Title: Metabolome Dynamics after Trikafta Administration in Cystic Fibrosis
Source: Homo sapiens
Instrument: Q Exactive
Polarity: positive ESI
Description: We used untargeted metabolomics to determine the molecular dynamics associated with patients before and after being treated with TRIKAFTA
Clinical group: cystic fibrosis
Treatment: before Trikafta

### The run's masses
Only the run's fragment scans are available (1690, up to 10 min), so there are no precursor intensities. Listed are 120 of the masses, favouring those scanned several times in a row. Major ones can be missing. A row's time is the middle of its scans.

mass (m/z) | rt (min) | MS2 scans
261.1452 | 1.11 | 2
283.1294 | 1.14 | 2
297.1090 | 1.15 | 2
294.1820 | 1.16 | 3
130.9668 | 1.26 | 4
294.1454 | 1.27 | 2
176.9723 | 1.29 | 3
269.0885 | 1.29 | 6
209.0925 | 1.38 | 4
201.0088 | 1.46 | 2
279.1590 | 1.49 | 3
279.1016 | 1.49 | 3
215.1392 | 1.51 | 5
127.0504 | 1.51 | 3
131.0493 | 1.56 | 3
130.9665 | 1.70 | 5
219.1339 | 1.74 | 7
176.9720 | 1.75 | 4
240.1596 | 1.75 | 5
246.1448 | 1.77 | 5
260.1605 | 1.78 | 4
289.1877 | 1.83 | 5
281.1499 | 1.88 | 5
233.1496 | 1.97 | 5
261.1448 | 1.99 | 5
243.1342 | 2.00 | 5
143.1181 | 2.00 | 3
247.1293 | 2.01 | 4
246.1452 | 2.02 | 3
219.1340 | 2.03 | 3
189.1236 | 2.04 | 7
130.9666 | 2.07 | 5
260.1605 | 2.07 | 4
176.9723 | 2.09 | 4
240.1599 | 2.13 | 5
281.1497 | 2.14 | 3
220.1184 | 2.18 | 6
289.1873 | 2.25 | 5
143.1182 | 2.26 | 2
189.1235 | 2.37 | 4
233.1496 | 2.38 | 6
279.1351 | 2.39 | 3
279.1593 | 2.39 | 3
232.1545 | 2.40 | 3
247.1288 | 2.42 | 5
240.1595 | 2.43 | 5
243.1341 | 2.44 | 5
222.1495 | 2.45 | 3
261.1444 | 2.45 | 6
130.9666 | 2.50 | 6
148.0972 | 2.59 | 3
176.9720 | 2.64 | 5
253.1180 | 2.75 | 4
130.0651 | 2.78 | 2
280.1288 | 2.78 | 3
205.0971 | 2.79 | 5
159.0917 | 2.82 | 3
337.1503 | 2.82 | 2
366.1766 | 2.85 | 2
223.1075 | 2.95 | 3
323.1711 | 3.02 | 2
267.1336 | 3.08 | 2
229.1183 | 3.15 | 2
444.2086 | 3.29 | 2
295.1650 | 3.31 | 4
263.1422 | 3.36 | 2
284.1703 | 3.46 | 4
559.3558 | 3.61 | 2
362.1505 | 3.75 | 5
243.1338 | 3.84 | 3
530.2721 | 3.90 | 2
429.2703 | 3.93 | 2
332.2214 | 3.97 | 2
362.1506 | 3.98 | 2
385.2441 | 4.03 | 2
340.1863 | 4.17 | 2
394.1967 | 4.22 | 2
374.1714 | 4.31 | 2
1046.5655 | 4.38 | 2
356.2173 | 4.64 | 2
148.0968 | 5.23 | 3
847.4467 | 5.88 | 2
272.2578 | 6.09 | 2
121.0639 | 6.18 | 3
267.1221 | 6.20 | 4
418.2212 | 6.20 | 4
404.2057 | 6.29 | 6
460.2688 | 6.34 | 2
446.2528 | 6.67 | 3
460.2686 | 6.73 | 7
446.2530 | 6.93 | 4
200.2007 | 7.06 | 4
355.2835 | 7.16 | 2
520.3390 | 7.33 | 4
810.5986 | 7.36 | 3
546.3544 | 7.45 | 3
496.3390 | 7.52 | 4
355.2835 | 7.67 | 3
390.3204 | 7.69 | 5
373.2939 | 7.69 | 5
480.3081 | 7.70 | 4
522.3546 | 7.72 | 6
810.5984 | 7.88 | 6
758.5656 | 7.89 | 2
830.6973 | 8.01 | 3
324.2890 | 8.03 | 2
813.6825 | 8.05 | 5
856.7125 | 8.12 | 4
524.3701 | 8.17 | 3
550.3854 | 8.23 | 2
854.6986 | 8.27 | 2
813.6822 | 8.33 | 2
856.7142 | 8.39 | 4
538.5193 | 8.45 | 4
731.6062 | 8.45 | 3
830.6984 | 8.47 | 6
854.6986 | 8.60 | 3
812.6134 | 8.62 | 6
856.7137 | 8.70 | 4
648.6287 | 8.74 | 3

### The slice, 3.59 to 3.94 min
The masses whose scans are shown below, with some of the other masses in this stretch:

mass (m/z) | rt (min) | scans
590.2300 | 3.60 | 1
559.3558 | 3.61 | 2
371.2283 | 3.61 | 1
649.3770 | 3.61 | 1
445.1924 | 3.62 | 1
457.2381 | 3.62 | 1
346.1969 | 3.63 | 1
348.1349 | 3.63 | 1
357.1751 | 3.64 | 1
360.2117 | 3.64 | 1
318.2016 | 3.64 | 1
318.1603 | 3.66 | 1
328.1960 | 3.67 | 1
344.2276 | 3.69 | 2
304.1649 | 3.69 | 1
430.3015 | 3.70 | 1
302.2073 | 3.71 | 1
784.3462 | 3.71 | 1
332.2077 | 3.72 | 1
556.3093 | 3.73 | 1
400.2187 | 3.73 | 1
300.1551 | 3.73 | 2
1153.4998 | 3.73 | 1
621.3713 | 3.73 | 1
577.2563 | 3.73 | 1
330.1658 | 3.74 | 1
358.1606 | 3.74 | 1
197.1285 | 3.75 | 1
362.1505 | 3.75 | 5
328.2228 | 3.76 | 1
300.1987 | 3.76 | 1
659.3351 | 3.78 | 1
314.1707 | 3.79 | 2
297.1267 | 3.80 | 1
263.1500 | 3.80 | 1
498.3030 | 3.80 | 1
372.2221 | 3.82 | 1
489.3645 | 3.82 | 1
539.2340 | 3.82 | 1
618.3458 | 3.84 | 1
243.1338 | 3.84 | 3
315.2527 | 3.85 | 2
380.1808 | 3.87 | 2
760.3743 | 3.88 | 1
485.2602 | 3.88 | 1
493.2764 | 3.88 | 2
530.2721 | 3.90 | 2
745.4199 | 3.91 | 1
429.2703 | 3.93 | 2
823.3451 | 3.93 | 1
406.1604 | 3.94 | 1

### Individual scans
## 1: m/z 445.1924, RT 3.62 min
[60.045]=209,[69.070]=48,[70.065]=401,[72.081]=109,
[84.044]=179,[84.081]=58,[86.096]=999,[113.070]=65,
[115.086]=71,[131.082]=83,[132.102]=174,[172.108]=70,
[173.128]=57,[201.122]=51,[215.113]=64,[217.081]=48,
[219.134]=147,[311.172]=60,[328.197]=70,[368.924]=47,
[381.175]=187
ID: Likely formula C18H28N4O9 ([M+H]+, ion C18H29N4O9+). Class: Polypeptides.
Candidates for C18H28N4O9 [M+H]+, with the chance of each: CCC(C)C(NC(=O)C(CO)NC(=O)C(CC(=O)O)NC(=O)C1CCC(=O)N1)C(=O)O (in silico) 16%; other 84%
Fragment ions: 60.045: C2H6NO+; 69.070: C5H9+; 70.065: C4H8N+; 72.081: C4H10N+; 84.044: C4H6NO+; 84.081: C5H10N+; 86.096: C5H12N+; 113.070: C5H9N2O+; 115.086: C5H11N2O+; 131.082: C5H11N2O2+; 132.102: C6H14NO2+; 172.108: C7H14N3O2+; 173.128: C8H17N2O2+; 201.122: C9H17N2O3+; 215.113: C8H15N4O3+; 217.081: C8H13N2O5+; 219.134: C9H19N2O4+; 381.175: C17H25N4O6+ loss of CH2O2 + H2O

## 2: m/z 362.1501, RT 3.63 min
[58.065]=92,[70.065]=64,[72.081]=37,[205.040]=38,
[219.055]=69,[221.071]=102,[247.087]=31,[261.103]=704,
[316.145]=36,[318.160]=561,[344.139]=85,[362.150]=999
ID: Neutral formula C18H20FN3O4 ([M+H]+); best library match Levofloxacin, SMILES CC1COc2c(N3CCN(C)CC3)c(F)cc3c(=O)c(C(=O)O)cn1c23. Belongs to Quinolines and derivatives.
Fragment ions: 58.065: C3H8N+; 70.065: C4H8N+; 72.081: C4H10N+; 205.040: C10H6FN2O2+; 219.055: C11H8FN2O2+; 221.071: C11H10FN2O2+; 316.145: C17H19FN3O2+ loss of CH2O2; 318.160: C17H21FN3O2+ loss of CO2; 362.150: precursor

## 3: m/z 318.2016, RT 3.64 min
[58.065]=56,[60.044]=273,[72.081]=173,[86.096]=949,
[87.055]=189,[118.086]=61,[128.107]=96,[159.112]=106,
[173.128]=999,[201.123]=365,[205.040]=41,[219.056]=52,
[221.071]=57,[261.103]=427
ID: Likely formula C14H27N3O5 ([M+H]+, ion C14H28N3O5+). Class: Carboxylic acids and derivatives.
Candidates for C14H27N3O5 [M+H]+, with the chance of each: Ser-Ile-Val, CCC(C)C(NC(=O)C(N)CO)C(=O)NC(C(=O)O)C(C)C 35%; Ser-Leu-Val, CC(C)CC(NC(=O)C(N)CO)C(=O)NC(C(=O)O)C(C)C 11%; other 54%
Fragment ions: 58.065: C3H8N+; 60.044: C2H6NO+; 72.081: C4H10N+; 86.096: C5H12N+; 87.055: C3H7N2O+; 118.086: C5H12NO2+; 128.107: C7H14NO+; 159.112: C7H15N2O2+; 173.128: C8H17N2O2+; 201.123: C9H17N2O3+

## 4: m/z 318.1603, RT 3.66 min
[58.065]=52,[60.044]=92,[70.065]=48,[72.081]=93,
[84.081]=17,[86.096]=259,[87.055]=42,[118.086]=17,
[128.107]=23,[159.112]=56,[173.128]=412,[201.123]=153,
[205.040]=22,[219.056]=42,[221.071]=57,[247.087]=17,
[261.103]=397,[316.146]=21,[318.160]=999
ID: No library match. No confident formula. Fragments with one fitting formula: 128.107 C7H14NO+, 87.055 C3H7N2O+, 86.096 C5H12N+, 72.081 C4H10N+, 70.065 C4H8N+, 60.044 C2H6NO+, 58.065 C3H8N+. Often a marker: 86.096 (leucine or isoleucine immonium); isomers are possible.

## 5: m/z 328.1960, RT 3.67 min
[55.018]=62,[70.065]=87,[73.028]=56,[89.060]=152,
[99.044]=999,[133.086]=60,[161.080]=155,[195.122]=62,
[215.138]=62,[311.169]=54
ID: The ion is C13H30NO8+. Class: Carboxylic acids and derivatives.
Fragment ions: 55.018: C3H3O+; 73.028: C3H5O2+; 89.060: C4H9O2+; 99.044: C5H7O2+; 133.086: C6H13O3+; 161.080: C7H13O4+; 195.122: C8H19O5+; 311.169: C13H27O8+ loss of NH3

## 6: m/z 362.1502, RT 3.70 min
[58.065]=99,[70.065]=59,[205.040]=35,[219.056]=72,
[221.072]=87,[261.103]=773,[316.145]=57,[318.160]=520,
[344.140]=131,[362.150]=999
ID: Putatively Levofloxacin (C18H20FN3O4, [M+H]+): c12c(N3CCN(C)CC3)c(F)cc3c(=O)c(C(=O)O)cn(c13)C(C)CO2.
Fragment ions: 58.065: C3H8N+; 70.065: C4H8N+; 205.040: C10H6FN2O2+; 219.056: C11H8FN2O2+; 221.072: C11H10FN2O2+; 316.145: C17H19FN3O2+ loss of CH2O2; 318.160: C17H21FN3O2+ loss of CO2; 344.140: C18H19FN3O3+ loss of H2O; 362.150: precursor

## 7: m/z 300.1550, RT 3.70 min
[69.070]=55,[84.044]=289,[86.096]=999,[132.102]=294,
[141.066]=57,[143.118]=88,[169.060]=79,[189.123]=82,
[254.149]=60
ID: Likely formula C13H21N3O5 ([M+H]+, ion C13H22N3O5+). Class: Carboxylic acids and derivatives.
Candidates for C13H21N3O5 [M+H]+, with the chance of each: CC(C)CC(NC(=O)CNC(=O)C1CCC(=O)N1)C(=O)O (in silico) 15%; other 85%
Fragment ions: 69.070: C5H9+; 84.044: C4H6NO+; 86.096: C5H12N+; 132.102: C6H14NO2+; 141.066: C6H9N2O2+; 143.118: C7H15N2O+; 169.060: C7H9N2O3+; 189.123: C8H17N2O3+; 254.149: C12H20N3O3+ loss of CH2O2

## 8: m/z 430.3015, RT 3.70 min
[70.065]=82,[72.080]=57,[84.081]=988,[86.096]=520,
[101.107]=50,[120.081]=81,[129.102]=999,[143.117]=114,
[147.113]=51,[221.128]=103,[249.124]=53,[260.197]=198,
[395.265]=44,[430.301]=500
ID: Likely formula C20H39N5O5 ([M+H]+, ion C20H40N5O5+).
Fragment ions: 70.065: C4H8N+; 72.080: C4H10N+; 84.081: C5H10N+; 86.096: C5H12N+; 101.107: C5H13N2+; 120.081: C8H10N+; 129.102: C6H13N2O+; 143.117: C7H15N2O+; 147.113: C6H15N2O2+; 221.128: C12H17N2O2+; 260.197: C12H26N3O3+; 395.265: C20H35N4O4+ loss of H2O + NH3; 430.301: precursor

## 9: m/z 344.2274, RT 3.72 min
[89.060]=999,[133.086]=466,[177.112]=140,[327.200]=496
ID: C14H30O8, seen as [M+NH4]+; assigned to heptaethylene glycol, OCCOCCOCCOCCOCCOCCOCCO. Class: Organooxygen compounds.
Candidates for C14H30O8 [M+NH4]+, with the chance of each: heptaethylene glycol, OCCOCCOCCOCCOCCOCCOCCO 96%; other 4%
Fragment ions: 89.060: C4H9O2+ from *CCOCCO; 133.086: C6H13O3+ from *CCOCCOCCO; 177.112: C8H17O4+ from *CCOCCOCCOCCO; 327.200: C14H31O8+ loss of NH3

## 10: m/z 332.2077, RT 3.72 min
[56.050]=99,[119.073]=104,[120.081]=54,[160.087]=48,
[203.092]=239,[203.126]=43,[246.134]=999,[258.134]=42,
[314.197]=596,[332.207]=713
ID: [M+H]+ of C17H25N5O2; a weak lead is CCC(C(C)O)n1ncn(-c2ccc(N3CCNCC3)cc2)c1=O or something close to it. Class: Diazinanes.
Candidates for C17H25N5O2 [M+H]+, with the chance of each: CCC(C(C)O)n1ncn(-c2ccc(N3CCNCC3)cc2)c1=O 18%; CCC(O)C(C)n1ncn(-c2ccc(N3CCNCC3)cc2)c1=O 13%; other 69%
Fragment ions: 56.050: C3H6N+; 119.073: C8H9N+•; 120.081: C8H10N+; 160.087: C9H10N3+; 203.092: C10H11N4O+; 246.134: C12H16N5O+ loss of C5H10O; 258.134: C13H16N5O+ loss of C4H10O; 314.197: C17H24N5O+ loss of H2O; 332.207: precursor

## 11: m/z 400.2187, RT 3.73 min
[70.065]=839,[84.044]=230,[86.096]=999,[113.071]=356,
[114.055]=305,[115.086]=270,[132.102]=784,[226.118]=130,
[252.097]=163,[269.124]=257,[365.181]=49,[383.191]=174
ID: Likely formula C17H29N5O6 ([M+H]+, ion C17H30N5O6+).
Candidates for C17H29N5O6 [M+H]+, with the chance of each: CC(C)CC(NC(=O)C(CCCNC(N)=O)NC(=O)C1CCC(=O)N1)C(=O)O (in silico) 9%; CCC(C)C(NC(=O)C(CCCNC(N)=O)NC(=O)C1CCC(=O)N1)C(=O)O (in silico) 7%; other 84%
Fragment ions: 70.065: C4H8N+; 84.044: C4H6NO+; 86.096: C5H12N+; 113.071: C5H9N2O+; 114.055: C5H8NO2+; 115.086: C5H11N2O+; 132.102: C6H14NO2+; 226.118: C10H16N3O3+; 252.097: C11H14N3O4+; 269.124: C11H17N4O4+; 365.181: C17H25N4O5+ loss of H2O + NH3; 383.191: C17H27N4O6+ loss of NH3

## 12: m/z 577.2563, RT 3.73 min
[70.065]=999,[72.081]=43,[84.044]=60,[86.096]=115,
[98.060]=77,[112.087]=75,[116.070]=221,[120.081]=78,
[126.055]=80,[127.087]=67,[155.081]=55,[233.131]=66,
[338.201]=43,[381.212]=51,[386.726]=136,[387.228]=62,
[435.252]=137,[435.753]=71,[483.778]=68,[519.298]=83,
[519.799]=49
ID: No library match. No confident formula. Fragments with one fitting formula: 127.087 C6H11N2O+, 120.081 C8H10N+, 116.070 C5H10NO2+, 86.096 C5H12N+, 84.044 C4H6NO+, 70.065 C4H8N+. Often a marker: 70.065 (proline immonium); isomers are possible.

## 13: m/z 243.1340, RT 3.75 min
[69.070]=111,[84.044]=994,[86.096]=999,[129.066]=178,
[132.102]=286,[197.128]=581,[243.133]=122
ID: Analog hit: Pyroglutamylvaline | CC(C)C(NC(=O)C1CCC(=O)N1)C(=O)O | [M+H]+ | delta +14.0157 | +CH2. 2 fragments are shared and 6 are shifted. So [M+H]+ of C11H18N2O4. Likely change: one more CH2 (methylated form or homolog). Treat the relationship as a lead only.
Fragment ions: 69.070: C5H9+; 84.044: C4H6NO+; 86.096: C5H12N+; 129.066: C5H9N2O2+; 132.102: C6H14NO2+; 197.128: C10H17N2O2+ loss of CH2O2; 243.133: precursor

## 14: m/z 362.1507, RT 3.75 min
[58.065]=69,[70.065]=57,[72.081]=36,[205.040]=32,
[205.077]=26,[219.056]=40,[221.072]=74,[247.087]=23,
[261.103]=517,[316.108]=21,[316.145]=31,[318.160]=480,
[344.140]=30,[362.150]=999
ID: Level 2: Levofloxacin | C18H20FN3O4 | [M+H]+ | CC1COc2c(N3CCN(C)CC3)c(F)cc3c(=O)c(C(=O)O)cn1c23.
Fragment ions: 58.065: C3H8N+; 70.065: C4H8N+; 72.081: C4H10N+; 205.040: C10H6FN2O2+; 205.077: C11H10FN2O+; 219.056: C11H8FN2O2+; 221.072: C11H10FN2O2+; 316.145: C17H19FN3O2+ loss of CH2O2; 318.160: C17H21FN3O2+ loss of CO2; 362.150: precursor

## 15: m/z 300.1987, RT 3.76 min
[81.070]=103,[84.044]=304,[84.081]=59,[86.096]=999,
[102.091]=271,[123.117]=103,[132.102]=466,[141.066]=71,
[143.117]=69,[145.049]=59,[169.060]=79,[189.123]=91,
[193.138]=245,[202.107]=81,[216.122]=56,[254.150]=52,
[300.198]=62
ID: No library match. Candidate ion formulas, none certain: C16H30NO2S+ 0.27. Fragments with one fitting formula: 123.117 C9H15+, 102.091 C5H12NO+, 86.096 C5H12N+, 84.081 C5H10N+, 84.044 C4H6NO+, 81.070 C6H9+. Often a marker: 86.096 (leucine or isoleucine immonium), 84.044 (glutamate or glutamine fragment); isomers are possible.

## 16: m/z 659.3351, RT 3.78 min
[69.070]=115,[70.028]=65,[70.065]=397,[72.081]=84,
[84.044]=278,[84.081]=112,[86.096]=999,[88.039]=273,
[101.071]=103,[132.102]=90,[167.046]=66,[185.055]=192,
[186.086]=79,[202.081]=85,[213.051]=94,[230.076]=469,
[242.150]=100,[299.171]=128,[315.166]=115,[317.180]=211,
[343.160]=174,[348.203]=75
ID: The ion is C27H47N8O11+. Class: Polypeptides.
Fragment ions: 69.070: C5H9+; 70.028: C3H4NO+; 70.065: C4H8N+; 72.081: C4H10N+; 84.044: C4H6NO+; 84.081: C5H10N+; 86.096: C5H12N+; 88.039: C3H6NO2+; 101.071: C4H9N2O+; 132.102: C6H14NO2+; 167.046: C7H7N2O3+; 185.055: C7H9N2O4+; 230.076: C8H12N3O5+; 242.150: C11H20N3O3+; 317.180: C13H25N4O5+; 348.203: C17H26N5O3+

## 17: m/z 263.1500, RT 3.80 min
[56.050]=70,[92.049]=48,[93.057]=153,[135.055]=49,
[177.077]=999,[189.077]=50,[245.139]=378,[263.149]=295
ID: Likely formula C13H18N4O2 ([M+H]+, ion C13H19N4O2+).
Fragment ions: 56.050: C3H6N+; 92.049: C6H6N+; 93.057: C6H7N+•; 135.055: C7H7N2O+; 177.077: C8H9N4O+ loss of C5H10O; 189.077: C9H9N4O+ loss of C4H10O; 245.139: C13H17N4O+ loss of H2O; 263.149: precursor

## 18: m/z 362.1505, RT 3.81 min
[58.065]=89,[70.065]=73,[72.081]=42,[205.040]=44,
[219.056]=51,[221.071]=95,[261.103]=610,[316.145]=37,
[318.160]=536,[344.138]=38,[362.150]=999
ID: Level 2: Levofloxacin | C18H20FN3O4 | [M+H]+ | CC1COc2c(N3CCN(C)CC3)c(F)cc3c(=O)c(C(=O)O)cn1c23 Stereochemistry is not determined.
Fragment ions: 58.065: C3H8N+; 70.065: C4H8N+; 72.081: C4H10N+; 205.040: C10H6FN2O2+; 219.056: C11H8FN2O2+; 221.071: C11H10FN2O2+; 316.145: C17H19FN3O2+ loss of CH2O2; 318.160: C17H21FN3O2+ loss of CO2; 344.138: C18H19FN3O3+ loss of H2O; 362.150: precursor

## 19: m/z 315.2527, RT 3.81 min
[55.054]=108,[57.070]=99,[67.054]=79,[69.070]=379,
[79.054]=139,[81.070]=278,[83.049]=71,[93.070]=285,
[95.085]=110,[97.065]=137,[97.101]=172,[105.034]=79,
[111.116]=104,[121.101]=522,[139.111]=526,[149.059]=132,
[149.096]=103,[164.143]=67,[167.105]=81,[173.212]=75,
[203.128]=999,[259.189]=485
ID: C18H34O4, seen as [M+H]+. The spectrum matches Dibutyl sebacate, CCCCOC(=O)CCCCCCCCC(=O)OCCCC (MSI level 2). Belongs to Lipids and lipid-like molecules / Fatty Acyls.
Fragment ions: 55.054: C4H7+; 57.070: C4H9+ from *CCCC; 67.054: C5H7+; 69.070: C5H9+; 79.054: C6H7+; 81.070: C6H9+; 83.049: C5H7O+; 93.070: C7H9+; 95.085: C7H11+; 97.065: C6H9O+; 97.101: C7H13+; 111.116: C8H15+; 121.101: C9H13+; 139.111: C9H15O+; 149.096: C10H13O+; 167.105: C10H15O2+; 203.128: C10H19O4+; 259.189: C14H27O4+ from *OC(=O)CCCCCCCCC(=O)OCCCC

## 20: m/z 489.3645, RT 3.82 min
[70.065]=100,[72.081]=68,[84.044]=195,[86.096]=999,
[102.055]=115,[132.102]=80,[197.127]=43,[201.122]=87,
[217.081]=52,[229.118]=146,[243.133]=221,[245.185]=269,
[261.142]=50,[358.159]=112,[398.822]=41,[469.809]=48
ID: The ion is C24H49N4O6+. Class: Carboxylic acids and derivatives.
Candidates for C12H24N2O3 [2M+H]+, with the chance of each: Leucylleucine, CC(C)CC(N)C(=O)NC(CC(C)C)C(=O)O 28%; H-Leu-Ile-OH, CCC(C)C(NC(=O)C(N)CC(C)C)C(=O)O 10%; H-Ile-Leu-OH, CCC(C)C(N)C(=O)NC(CC(C)C)C(=O)O 9%; Isoleucylisoleucine, CCC(C)C(N)C(=O)NC(C(=O)O)C(C)CC 6%; other 47%
Fragment ions: 70.065: C4H8N+; 72.081: C4H10N+; 84.044: C4H6NO+; 86.096: C5H12N+; 102.055: C4H8NO2+; 132.102: C6H14NO2+; 197.127: C10H17N2O2+; 201.122: C9H17N2O3+; 217.081: C8H13N2O5+; 229.118: C10H17N2O4+; 243.133: C11H19N2O4+; 245.185: C12H25N2O3+

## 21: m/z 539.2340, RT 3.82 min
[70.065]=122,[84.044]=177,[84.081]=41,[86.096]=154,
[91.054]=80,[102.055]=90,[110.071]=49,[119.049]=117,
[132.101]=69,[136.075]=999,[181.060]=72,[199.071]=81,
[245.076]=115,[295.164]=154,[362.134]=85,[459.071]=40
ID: Likely formula C24H34N4O10 ([M+H]+, ion C24H35N4O10+). Class: Polypeptides.
Fragment ions: 70.065: C4H8N+; 84.044: C4H6NO+; 84.081: C5H10N+; 86.096: C5H12N+; 91.054: C7H7+; 102.055: C4H8NO2+; 110.071: C5H8N3+; 119.049: C8H7O+; 132.101: C6H14NO2+; 136.075: C8H10NO+; 181.060: C8H9N2O3+; 199.071: C8H11N2O4+; 245.076: C9H13N2O6+; 295.164: C15H23N2O4+; 362.134: C17H20N3O6+

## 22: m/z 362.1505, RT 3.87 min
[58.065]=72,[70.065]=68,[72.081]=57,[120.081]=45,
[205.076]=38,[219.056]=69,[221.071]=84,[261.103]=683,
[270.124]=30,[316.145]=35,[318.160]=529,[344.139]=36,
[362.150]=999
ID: Putatively Levofloxacin (C18H20FN3O4, [M+H]+): OC(=O)c1cn2c3c(c(N4CCN(C)CC4)c(F)cc3c1=O)OCC2C.
Fragment ions: 58.065: C3H8N+; 70.065: C4H8N+; 72.081: C4H10N+; 205.076: C11H10FN2O+; 219.056: C11H8FN2O2+; 221.071: C11H10FN2O2+; 316.145: C17H19FN3O2+ loss of CH2O2; 318.160: C17H21FN3O2+ loss of CO2; 362.150: precursor

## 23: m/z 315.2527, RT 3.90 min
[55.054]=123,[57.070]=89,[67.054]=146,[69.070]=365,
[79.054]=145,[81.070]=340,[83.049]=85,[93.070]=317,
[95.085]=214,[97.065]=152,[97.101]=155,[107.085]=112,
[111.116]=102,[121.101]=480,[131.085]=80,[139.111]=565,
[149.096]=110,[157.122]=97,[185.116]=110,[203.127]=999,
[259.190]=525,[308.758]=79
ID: C18H34O4, seen as [M+H]+. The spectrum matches Dibutyl sebacate, CCCCOC(=O)CCCCCCCCC(=O)OCCCC (MSI level 2).
Fragment ions: 55.054: C4H7+; 57.070: C4H9+ from *CCCC; 67.054: C5H7+; 69.070: C5H9+; 79.054: C6H7+; 81.070: C6H9+; 83.049: C5H7O+; 93.070: C7H9+; 95.085: C7H11+; 97.065: C6H9O+; 97.101: C7H13+; 107.085: C8H11+; 111.116: C8H15+; 121.101: C9H13+; 131.085: C10H11+; 139.111: C9H15O+; 149.096: C10H13O+; 157.122: C9H17O2+ from *CCCCC(=O)OCCCC; 185.116: C10H17O3+; 203.127: C10H19O4+; 259.190: C14H27O4+ from *OC(=O)CCCCCCCCC(=O)OCCCC

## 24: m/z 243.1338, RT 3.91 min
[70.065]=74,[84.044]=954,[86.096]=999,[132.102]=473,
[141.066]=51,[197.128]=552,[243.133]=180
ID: The ion is C11H19N2O4+. Class: Carboxylic acids and derivatives.
Fragment ions: 70.065: C4H8N+; 84.044: C4H6NO+; 86.096: C5H12N+; 132.102: C6H14NO2+; 141.066: C6H9N2O2+; 197.128: C10H17N2O2+ loss of CH2O2; 243.133: precursor

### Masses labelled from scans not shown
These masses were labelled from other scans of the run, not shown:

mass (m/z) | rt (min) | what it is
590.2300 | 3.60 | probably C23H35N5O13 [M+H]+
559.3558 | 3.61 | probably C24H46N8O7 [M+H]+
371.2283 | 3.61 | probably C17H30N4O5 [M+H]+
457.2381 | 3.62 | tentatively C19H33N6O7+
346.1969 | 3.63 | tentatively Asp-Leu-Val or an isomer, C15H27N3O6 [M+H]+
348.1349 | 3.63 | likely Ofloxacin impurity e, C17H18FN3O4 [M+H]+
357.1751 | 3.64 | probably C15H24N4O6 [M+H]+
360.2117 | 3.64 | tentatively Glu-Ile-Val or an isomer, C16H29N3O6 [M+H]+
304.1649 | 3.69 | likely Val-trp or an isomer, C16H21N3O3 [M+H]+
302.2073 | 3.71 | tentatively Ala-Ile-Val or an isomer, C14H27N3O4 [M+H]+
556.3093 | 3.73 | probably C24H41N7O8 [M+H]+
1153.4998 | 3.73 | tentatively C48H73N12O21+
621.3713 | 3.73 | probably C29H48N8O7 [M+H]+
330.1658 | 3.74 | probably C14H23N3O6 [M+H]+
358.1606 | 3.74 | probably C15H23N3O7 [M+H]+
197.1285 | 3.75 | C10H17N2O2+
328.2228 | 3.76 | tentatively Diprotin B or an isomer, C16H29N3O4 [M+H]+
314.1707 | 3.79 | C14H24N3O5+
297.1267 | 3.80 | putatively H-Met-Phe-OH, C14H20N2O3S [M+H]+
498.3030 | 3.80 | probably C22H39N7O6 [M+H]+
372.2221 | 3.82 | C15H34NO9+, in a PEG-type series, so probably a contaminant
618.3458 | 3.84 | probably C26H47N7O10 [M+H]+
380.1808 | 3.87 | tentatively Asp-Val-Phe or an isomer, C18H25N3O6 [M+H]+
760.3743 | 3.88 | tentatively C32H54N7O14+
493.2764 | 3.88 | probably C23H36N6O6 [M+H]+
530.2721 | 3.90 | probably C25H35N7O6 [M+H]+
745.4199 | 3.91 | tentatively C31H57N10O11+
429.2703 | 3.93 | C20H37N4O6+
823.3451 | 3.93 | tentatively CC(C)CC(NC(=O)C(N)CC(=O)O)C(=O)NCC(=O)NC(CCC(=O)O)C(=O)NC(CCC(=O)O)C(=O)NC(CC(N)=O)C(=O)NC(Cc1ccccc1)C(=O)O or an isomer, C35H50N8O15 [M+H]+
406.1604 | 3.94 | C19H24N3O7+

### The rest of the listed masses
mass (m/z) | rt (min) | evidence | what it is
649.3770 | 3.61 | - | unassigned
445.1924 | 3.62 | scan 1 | probably C18H28N4O9 [M+H]+
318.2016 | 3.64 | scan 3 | probably C14H27N3O5 [M+H]+
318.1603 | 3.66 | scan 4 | unassigned
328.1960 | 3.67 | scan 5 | C13H30NO8+, in a PEG-type series, so probably a contaminant
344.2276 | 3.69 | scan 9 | heptaethylene glycol, C14H30O8 [M+NH4]+, usually a lab contaminant
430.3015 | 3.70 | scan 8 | probably C20H39N5O5 [M+H]+
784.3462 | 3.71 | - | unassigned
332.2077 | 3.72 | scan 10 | tentatively CCC(C(C)O)n1ncn(-c2ccc(N3CCNCC3)cc2)c1=O or an isomer, C17H25N5O2 [M+H]+
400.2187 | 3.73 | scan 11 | probably C17H29N5O6 [M+H]+
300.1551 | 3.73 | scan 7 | probably C13H21N3O5 [M+H]+
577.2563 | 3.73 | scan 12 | unassigned
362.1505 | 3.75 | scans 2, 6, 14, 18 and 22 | putatively Levofloxacin, C18H20FN3O4 [M+H]+
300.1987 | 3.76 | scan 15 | unassigned
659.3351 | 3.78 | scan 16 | C27H47N8O11+
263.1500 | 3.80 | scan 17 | probably C13H18N4O2 [M+H]+
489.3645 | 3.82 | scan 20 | C24H49N4O6+
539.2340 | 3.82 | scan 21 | probably C24H34N4O10 [M+H]+
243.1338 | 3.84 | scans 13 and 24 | probably C11H18N2O4 [M+H]+
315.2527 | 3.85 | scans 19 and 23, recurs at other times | putatively Dibutyl sebacate, C18H34O4 [M+H]+, usually a lab contaminant (perhaps background, or a peak's tail)
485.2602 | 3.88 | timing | probably [2M+H]+ of the molecule that gives 243.1338 (C11H18N2O4)

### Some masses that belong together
- At 3.84 min, 2 masses probably come from one molecule, C11H18N2O4: 243.1338 [M+H]+ and 485.2602 [2M+H]+.